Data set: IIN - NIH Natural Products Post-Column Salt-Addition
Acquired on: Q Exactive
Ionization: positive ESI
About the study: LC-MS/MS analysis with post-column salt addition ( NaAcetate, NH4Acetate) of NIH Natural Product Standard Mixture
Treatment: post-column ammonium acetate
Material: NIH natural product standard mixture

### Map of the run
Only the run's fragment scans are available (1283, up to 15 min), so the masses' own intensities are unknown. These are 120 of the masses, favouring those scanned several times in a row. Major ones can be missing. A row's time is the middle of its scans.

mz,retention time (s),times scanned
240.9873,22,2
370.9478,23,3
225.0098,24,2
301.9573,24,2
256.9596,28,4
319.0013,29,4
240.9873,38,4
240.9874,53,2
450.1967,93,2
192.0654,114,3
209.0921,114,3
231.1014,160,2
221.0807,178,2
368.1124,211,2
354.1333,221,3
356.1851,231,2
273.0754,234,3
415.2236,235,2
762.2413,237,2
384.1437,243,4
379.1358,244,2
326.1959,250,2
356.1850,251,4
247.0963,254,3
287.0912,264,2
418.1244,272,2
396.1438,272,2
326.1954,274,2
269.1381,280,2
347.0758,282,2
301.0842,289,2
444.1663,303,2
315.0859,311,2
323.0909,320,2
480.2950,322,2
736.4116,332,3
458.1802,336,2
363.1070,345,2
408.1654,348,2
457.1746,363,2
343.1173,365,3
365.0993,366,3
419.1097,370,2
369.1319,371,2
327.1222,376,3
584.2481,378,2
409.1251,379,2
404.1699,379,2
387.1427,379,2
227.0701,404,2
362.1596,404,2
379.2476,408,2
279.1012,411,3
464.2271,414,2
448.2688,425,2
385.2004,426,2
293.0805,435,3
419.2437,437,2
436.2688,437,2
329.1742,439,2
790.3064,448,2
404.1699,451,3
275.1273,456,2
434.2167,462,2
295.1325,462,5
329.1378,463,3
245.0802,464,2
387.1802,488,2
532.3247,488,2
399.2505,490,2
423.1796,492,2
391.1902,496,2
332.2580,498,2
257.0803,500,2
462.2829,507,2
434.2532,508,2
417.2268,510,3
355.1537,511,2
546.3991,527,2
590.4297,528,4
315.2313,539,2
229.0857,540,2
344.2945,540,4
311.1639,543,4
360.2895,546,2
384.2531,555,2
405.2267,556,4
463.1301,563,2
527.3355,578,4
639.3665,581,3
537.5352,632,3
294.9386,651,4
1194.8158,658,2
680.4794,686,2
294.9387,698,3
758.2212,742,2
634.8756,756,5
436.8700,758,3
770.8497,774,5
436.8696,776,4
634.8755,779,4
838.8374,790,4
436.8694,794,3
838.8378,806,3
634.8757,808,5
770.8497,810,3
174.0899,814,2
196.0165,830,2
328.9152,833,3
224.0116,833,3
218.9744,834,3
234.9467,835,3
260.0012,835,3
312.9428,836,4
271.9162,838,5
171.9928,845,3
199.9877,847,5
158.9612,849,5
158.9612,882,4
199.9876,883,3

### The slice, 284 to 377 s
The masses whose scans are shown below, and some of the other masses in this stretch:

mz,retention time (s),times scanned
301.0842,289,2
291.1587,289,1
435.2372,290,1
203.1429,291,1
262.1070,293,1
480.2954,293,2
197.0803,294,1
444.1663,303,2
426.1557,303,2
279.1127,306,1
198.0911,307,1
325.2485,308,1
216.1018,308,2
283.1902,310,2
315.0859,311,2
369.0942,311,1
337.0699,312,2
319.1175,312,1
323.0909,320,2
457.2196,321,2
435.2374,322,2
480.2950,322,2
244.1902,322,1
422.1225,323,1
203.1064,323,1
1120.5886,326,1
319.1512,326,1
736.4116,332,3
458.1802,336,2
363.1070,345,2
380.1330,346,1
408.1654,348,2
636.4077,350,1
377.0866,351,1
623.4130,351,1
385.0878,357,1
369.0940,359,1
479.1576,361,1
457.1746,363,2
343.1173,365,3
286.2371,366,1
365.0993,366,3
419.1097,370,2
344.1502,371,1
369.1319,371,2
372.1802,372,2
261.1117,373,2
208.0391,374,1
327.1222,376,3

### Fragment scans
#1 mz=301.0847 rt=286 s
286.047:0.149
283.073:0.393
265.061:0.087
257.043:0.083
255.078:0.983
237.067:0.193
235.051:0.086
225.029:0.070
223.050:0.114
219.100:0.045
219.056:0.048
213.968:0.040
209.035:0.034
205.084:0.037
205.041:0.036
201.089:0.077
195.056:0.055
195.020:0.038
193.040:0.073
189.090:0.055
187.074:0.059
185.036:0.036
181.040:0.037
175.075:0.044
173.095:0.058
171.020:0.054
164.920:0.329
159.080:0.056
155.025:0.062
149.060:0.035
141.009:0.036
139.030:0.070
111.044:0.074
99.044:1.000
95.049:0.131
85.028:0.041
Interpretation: Mass differences fit H2O to 283.073. Fragments with one fitting formula: 111.044 C6H7O2+, 99.044 C5H7O2+, 95.049 C6H7O+.

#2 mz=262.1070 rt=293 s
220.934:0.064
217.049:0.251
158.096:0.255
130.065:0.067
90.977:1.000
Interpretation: Mass differences fit C2H7N to 217.049. Fragments with one fitting formula: 158.096 C11H12N+, 130.065 C9H8N+.

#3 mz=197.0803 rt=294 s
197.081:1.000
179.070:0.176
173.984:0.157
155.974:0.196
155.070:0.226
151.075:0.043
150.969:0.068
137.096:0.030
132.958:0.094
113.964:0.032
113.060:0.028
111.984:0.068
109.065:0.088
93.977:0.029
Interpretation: The ion is C10H13O4+. Possibly formed in the source.

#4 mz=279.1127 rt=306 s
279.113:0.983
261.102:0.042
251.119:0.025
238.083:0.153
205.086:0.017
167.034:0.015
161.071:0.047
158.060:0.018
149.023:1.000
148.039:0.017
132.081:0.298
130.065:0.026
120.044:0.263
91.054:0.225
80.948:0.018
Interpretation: [M+H]+ of C17H14N2O2; best candidate, uncertain: 3-benzylidene-4-methyl-1H-1,4-benzodiazepine-2,5-dione, CN1C(=O)c2ccccc2NC(=O)C1=Cc1ccccc1.

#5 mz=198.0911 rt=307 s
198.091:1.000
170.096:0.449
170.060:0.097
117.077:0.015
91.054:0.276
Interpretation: C13H12NO+; most likely C13H11NO as [M+H]+. No structure assigned. Confidence 0.85.
Peak assignments: 91.054: C7H7+; 170.060: C11H8NO+; 170.096: C12H12N+; 198.091: C13H12NO+ precursor

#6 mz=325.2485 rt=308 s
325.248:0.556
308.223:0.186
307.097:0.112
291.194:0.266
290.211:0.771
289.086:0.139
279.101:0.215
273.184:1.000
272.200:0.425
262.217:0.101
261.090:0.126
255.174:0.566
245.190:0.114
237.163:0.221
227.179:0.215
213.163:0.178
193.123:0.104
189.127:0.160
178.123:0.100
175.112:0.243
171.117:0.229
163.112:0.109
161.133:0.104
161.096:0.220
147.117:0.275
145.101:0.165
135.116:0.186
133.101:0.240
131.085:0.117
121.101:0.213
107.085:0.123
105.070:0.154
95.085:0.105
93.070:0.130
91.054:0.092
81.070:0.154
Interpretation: Ranked ion formulas (unconfirmed): C18H33N2O3+ 0.63. The first would be C18H32N2O3 as [M+H]+. If C18H33N2O3+: fragments: 290.211 C18H28NO2+, 272.200 C18H26NO+, 262.217 C17H28NO+, 245.190 C17H25O+, 227.179 C17H23+, 213.163 C16H21+, 193.123 C12H17O2+, 178.123 C11H16NO+, 175.112 C12H15O+, 171.117 C13H15+, 163.112 C11H15O+, 161.133 C12H17+, 161.096 C11H13O+, 147.117 C11H15+, 145.101 C11H13+, 135.116 C10H15+, 133.101 C10H13+, 131.085 C10H11+, 121.101 C9H13+, 107.085 C8H11+, 105.070 C8H9+, 95.085 C7H11+, 93.070 C7H9+, 91.054 C7H7+, 81.070 C6H9+. Mass differences fit NH3 to 308.223, H2O + NH3 to 290.211.

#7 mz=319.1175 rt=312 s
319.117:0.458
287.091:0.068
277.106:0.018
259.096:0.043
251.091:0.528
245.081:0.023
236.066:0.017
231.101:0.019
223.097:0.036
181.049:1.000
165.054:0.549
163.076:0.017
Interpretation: Likely Dechlorogriseofulvin, COC1=CC(=O)CC(C)C12Oc1cc(OC)cc(OC)c1C2=O (C17H18O6, [M+H]+). Confidence 0.75. Class: Benzofurans.
Structure candidates for C17H18O6 [M+H]+, most likely first: Dechlorogriseofulvin, COC1=CC(=O)CC(C)C12Oc1cc(OC)cc(OC)c1C2=O (0.75); other (0.25)
Peak assignments: 165.054: C9H9O3+; 181.049: C9H9O4+; 251.091: C13H15O5+; 259.096: C15H15O4+; 287.091: C16H15O5+; 319.117: C17H19O6+ precursor

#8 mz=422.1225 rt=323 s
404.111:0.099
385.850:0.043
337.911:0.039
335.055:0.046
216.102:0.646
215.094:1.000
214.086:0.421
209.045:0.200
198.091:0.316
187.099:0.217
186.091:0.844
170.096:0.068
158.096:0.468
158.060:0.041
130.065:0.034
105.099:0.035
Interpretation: Ranked ion formulas (unconfirmed): C23H20NO7+ 0.81; C15H24N3O9S+ 0.17. The first would be C23H19NO7 as [M+H]+. If C23H20NO7+: assigned ions: 335.055 C19H11O6+, 216.102 C13H14NO2+, 214.086 C13H12NO2+, 209.045 C10H9O5+, 198.091 C13H12NO+, 186.091 C12H12NO+, 170.096 C12H12N+, 158.096 C11H12N+, 158.060 C10H8NO+.

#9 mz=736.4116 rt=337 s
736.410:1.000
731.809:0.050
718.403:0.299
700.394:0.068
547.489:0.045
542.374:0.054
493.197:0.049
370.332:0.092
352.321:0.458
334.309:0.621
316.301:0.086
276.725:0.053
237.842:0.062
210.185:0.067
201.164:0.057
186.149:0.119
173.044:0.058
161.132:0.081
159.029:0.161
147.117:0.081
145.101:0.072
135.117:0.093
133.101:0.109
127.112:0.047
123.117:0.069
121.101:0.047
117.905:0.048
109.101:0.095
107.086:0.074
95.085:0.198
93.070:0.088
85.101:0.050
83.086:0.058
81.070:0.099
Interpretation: C35H62NO15+; most likely C35H61NO15 as [M+H]+. No structure assigned. Confidence 0.78. Class: Carboxylic acids and derivatives.
Peak assignments: 81.070: C6H9+; 83.086: C6H11+; 85.101: C6H13+; 93.070: C7H9+; 95.085: C7H11+; 107.086: C8H11+; 109.101: C8H13+; 121.101: C9H13+; 123.117: C9H15+; 127.112: C8H15O+; 133.101: C10H13+; 135.117: C10H15+; 145.101: C11H13+; 147.117: C11H15+; 159.029: C6H7O5+; 161.132: C12H17+; 173.044: C7H9O5+; 186.149: C10H20NO2+; 201.164: C15H21+; 210.185: C13H24NO+; 334.309: C22H40NO+; 352.321: C22H42NO2+; 370.332: C22H44NO3+; 736.410: C35H62NO15+ precursor

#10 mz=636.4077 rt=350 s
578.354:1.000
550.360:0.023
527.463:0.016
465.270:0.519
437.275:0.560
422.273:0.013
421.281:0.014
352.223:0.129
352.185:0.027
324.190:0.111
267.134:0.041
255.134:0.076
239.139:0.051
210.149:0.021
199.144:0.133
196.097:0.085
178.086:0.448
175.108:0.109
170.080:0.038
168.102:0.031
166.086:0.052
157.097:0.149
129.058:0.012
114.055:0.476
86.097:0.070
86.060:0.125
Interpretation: Fragments with one fitting formula: 157.097 C7H13N2O2+, 114.055 C5H8NO2+, 86.097 C5H12N+, 86.060 C4H8NO+.

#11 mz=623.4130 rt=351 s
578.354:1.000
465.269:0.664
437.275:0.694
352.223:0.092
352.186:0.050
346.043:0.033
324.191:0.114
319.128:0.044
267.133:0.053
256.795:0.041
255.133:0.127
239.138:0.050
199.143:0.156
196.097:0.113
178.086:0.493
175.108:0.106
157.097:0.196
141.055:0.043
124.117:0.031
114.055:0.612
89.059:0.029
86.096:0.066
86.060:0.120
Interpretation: C31H55N6O7+; most likely C31H51N5O7 as [M+NH4]+. No structure assigned. Confidence 0.80.
Peak assignments: 86.060: C4H8NO+; 86.096: C5H12N+; 114.055: C5H8NO2+; 141.055: C7H9O3+; 157.097: C7H13N2O2+; 175.108: C7H15N2O3+; 178.086: C10H12NO2+; 196.097: C10H14NO3+; 199.143: C10H19N2O2+; 239.138: C12H19N2O3+; 255.133: C12H19N2O4+; 319.128: C16H19N2O5+; 324.191: C16H26N3O4+; 352.186: C17H26N3O5+; 352.223: C18H30N3O4+; 437.275: C22H37N4O5+; 465.269: C23H37N4O6+; 578.354: C29H48N5O7+

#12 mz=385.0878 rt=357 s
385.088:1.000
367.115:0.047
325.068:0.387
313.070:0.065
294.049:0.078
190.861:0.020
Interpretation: [M+Na]+ of C18H18O8; best candidate, uncertain: methyl asterrate, COC(=O)c1cc(O)cc(OC)c1Oc1cc(C)cc(O)c1C(=O)OC. Confidence 0.50. Class: Benzene and substituted derivatives.
Structure candidates for C18H18O8 [M+Na]+, most likely first: methyl asterrate, COC(=O)c1cc(O)cc(OC)c1Oc1cc(C)cc(O)c1C(=O)OC (0.50); COC(=O)c1cc(O)c(C)cc1Oc1c(OC)cc(O)cc1C(=O)OC (0.04); other (0.46)
Peak assignments: 294.049: C15H11NaO5+•; 313.070: C17H13O6+; 325.068: C16H14NaO6+; 385.088: C18H18NaO8+ precursor

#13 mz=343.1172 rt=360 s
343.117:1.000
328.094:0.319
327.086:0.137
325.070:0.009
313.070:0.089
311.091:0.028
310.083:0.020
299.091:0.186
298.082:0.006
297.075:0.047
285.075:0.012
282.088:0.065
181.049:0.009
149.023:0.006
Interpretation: C19H19O6+; most likely C19H18O6 as [M+H]+. No structure assigned. Confidence 0.98. Class: Flavonoids.
Structure candidates for C19H18O6 [M+H]+, most likely first: zapotin, COc1cccc(OC)c1-c1cc(=O)c2c(OC)c(OC)ccc2o1 (0.11); other (0.89)
Peak assignments: 282.088: C17H14O4+•; 297.075: C17H13O5+; 299.091: C17H15O5+; 311.091: C18H15O5+; 313.070: C17H13O6+; 327.086: C18H15O6+; 328.094: C18H16O6+•; 343.117: C19H19O6+ precursor

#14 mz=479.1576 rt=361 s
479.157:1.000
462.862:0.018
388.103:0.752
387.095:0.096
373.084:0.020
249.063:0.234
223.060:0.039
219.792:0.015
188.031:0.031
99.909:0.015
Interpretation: C27H24N2NaO5+; most likely C27H24N2O5 as [M+Na]+. No structure assigned. Confidence 0.87.
Peak assignments: 188.031: C8H7NNaO3+; 223.060: C11H11O5+; 249.063: C13H10N2NaO2+; 387.095: C20H16N2NaO5+; 388.103: C20H17N2NaO5+•; 479.157: C27H24N2NaO5+ precursor

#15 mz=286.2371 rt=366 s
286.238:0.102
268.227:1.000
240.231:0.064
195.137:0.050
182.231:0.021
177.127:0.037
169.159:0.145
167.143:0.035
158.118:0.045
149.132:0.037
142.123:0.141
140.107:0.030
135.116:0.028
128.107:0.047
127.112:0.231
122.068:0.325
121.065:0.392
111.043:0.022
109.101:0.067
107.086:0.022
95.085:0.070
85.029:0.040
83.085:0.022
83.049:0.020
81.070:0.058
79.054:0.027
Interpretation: Tentatively the lipid FA 12:1;O2 amide of isobutylamine (C16H31NO3, [M+H]+). Confidence 0.63.
Peak assignments: 81.070: C6H9+; 95.085: C7H11+; 109.101: C8H13+; 121.065: C8H9O+; 127.112: C8H15O+; 128.107: C7H14NO+; 142.123: C8H16NO+; 158.118: C8H16NO2+; 169.159: C11H21O+; 240.231: C15H30NO+; 268.227: C16H30NO2+; 286.238: C16H32NO3+ precursor

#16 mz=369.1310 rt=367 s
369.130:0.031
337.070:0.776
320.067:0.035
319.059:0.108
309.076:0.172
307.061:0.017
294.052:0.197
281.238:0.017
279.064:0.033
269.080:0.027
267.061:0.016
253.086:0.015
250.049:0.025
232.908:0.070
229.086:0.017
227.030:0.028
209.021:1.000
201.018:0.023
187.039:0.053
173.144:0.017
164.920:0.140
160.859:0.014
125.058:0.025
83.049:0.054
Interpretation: Tentative composition C19H22NaO6+.

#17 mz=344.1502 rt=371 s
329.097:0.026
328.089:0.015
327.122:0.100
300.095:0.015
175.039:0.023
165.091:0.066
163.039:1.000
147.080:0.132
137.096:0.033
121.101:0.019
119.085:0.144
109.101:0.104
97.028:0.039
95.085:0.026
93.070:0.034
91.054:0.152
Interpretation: [M+NH4]+ of C19H18O5; best candidate, uncertain: CC(=CCOc1ccc2ccc(=O)oc2c1)CC1C=C(C)C(=O)O1. Confidence 0.57. Class: Coumarins and derivatives.
Structure candidates for C19H18O5 [M+NH4]+, most likely first: CC(=CCOc1ccc2ccc(=O)oc2c1)CC1C=C(C)C(=O)O1 (0.57); Geiparvarin, CC(=CCOc1ccc2ccc(=O)oc2c1)C1=CC(=O)C(C)(C)O1 (0.16); CC(=CCOc1ccc2ccc(=O)oc2c1)C(=O)C#CC(C)(C)O (0.05); other (0.22)
Peak assignments: 91.054: C7H7+; 109.101: C8H13+; 119.085: C9H11+; 147.080: C10H11O+; 163.039: C9H7O3+; 165.091: C10H13O2+; 327.122: C19H19O5+

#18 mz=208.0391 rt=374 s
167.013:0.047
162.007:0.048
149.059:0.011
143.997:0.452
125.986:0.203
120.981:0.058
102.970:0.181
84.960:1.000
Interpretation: Likely calcium adduct ion: CaC7H10N3O2+. Confidence 0.80.

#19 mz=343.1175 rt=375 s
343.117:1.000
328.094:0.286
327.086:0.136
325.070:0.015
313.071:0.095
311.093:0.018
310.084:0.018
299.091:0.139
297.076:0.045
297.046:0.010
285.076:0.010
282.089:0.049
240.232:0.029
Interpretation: C19H19O6+; most likely C19H18O6 as [M+H]+. No structure assigned. Confidence 0.97. Class: Flavonoids.
Structure candidates for C19H18O6 [M+H]+, most likely first: zapotin, COc1cccc(OC)c1-c1cc(=O)c2c(OC)c(OC)ccc2o1 (0.11); other (0.89)
Peak assignments: 282.089: C17H14O4+•; 297.076: C17H13O5+; 299.091: C17H15O5+; 313.071: C17H13O6+; 327.086: C18H15O6+; 328.094: C18H16O6+•; 343.117: C19H19O6+ precursor

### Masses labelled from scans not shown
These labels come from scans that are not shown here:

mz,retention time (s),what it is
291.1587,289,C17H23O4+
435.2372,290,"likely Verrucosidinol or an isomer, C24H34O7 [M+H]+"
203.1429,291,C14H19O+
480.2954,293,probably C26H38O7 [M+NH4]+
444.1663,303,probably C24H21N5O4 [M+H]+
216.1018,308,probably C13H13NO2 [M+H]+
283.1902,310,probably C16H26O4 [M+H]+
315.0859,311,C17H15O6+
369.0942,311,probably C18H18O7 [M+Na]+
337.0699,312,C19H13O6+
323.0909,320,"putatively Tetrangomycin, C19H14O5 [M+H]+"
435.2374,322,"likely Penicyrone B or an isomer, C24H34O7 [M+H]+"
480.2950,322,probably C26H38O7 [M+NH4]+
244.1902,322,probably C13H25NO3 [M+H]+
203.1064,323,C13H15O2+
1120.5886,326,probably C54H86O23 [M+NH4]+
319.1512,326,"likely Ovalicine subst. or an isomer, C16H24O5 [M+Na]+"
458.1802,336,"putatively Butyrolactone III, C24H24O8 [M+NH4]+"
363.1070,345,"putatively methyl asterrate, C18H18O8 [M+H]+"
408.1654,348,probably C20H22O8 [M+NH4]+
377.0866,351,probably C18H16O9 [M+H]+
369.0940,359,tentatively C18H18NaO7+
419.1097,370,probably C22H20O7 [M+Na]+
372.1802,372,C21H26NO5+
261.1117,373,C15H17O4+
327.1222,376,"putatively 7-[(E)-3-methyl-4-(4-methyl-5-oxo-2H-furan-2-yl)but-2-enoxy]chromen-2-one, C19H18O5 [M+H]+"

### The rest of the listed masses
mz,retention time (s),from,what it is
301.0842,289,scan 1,not assigned
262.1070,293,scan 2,not assigned
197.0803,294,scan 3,probably C10H13O4+
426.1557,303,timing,probably [M+H-H2O]+ of the molecule that gives 444.1663 (C24H21N5O4)
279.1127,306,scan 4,"tentatively 3-benzylidene-4-methyl-1H-1,4-benzodiazepine-2,5-dione, C17H14N2O2 [M+H]+"
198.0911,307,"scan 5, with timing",probably [M+H-H2O]+ of the molecule that gives 216.1018 (C13H13NO2)
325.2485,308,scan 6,not assigned
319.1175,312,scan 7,"likely Dechlorogriseofulvin, C17H18O6 [M+H]+"
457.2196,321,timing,probably [M+Na]+ of the molecule that gives 435.2374 (likely Penicyrone B or an isomer)
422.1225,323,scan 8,not assigned
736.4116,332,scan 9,probably C35H61NO15 [M+H]+
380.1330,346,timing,probably [M+NH4]+ of the molecule that gives 363.1070 (putatively methyl asterrate)
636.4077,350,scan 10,not assigned
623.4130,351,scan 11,probably C31H51N5O7 [M+NH4]+
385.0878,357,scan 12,"tentatively methyl asterrate, C18H18O8 [M+Na]+"
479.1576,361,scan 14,probably C27H24N2O5 [M+Na]+
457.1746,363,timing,probably [M+H]+ of the molecule that gives 479.1576 (C27H24N2O5)
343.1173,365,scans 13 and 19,probably C19H18O6 [M+H]+
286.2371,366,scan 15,"tentatively FA 12:1;O2 amide of isobutylamine, C16H31NO3 [M+H]+"
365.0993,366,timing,probably [M+Na]+ of the molecule that gives 343.1173 (C19H18O6)
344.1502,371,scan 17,"tentatively CC(=CCOc1ccc2ccc(=O)oc2c1)CC1C=C(C)C(=O)O1, C19H18O5 [M+NH4]+"
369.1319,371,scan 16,tentatively C19H22NaO6+
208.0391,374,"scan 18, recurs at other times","probably a calcium adduct ion (perhaps background, or a peak's tail)"

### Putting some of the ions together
- At 303 s, 2 masses probably come from one molecule, C24H21N5O4: 444.1663 [M+H]+ and 426.1557 [M+H-H2O]+.
- At 308 s, 2 masses probably come from one molecule, C13H13NO2: 216.1018 [M+H]+ and 198.0911 [M+H-H2O]+.
- At 322 s, 2 masses probably come from one molecule, likely Penicyrone B or an isomer (C24H34O7): 435.2374 [M+H]+ and 457.2196 [M+Na]+.
- At 345 s, 2 masses probably come from one molecule, putatively methyl asterrate (C18H18O8): 363.1070 [M+H]+ and 380.1330 [M+NH4]+.
- At 361 s, 2 masses probably come from one molecule, C27H24N2O5: 479.1576 [M+Na]+ and 457.1746 [M+H]+.
- At 365 s, 2 masses probably come from one molecule, C19H18O6: 343.1173 [M+H]+ and 365.0993 [M+Na]+.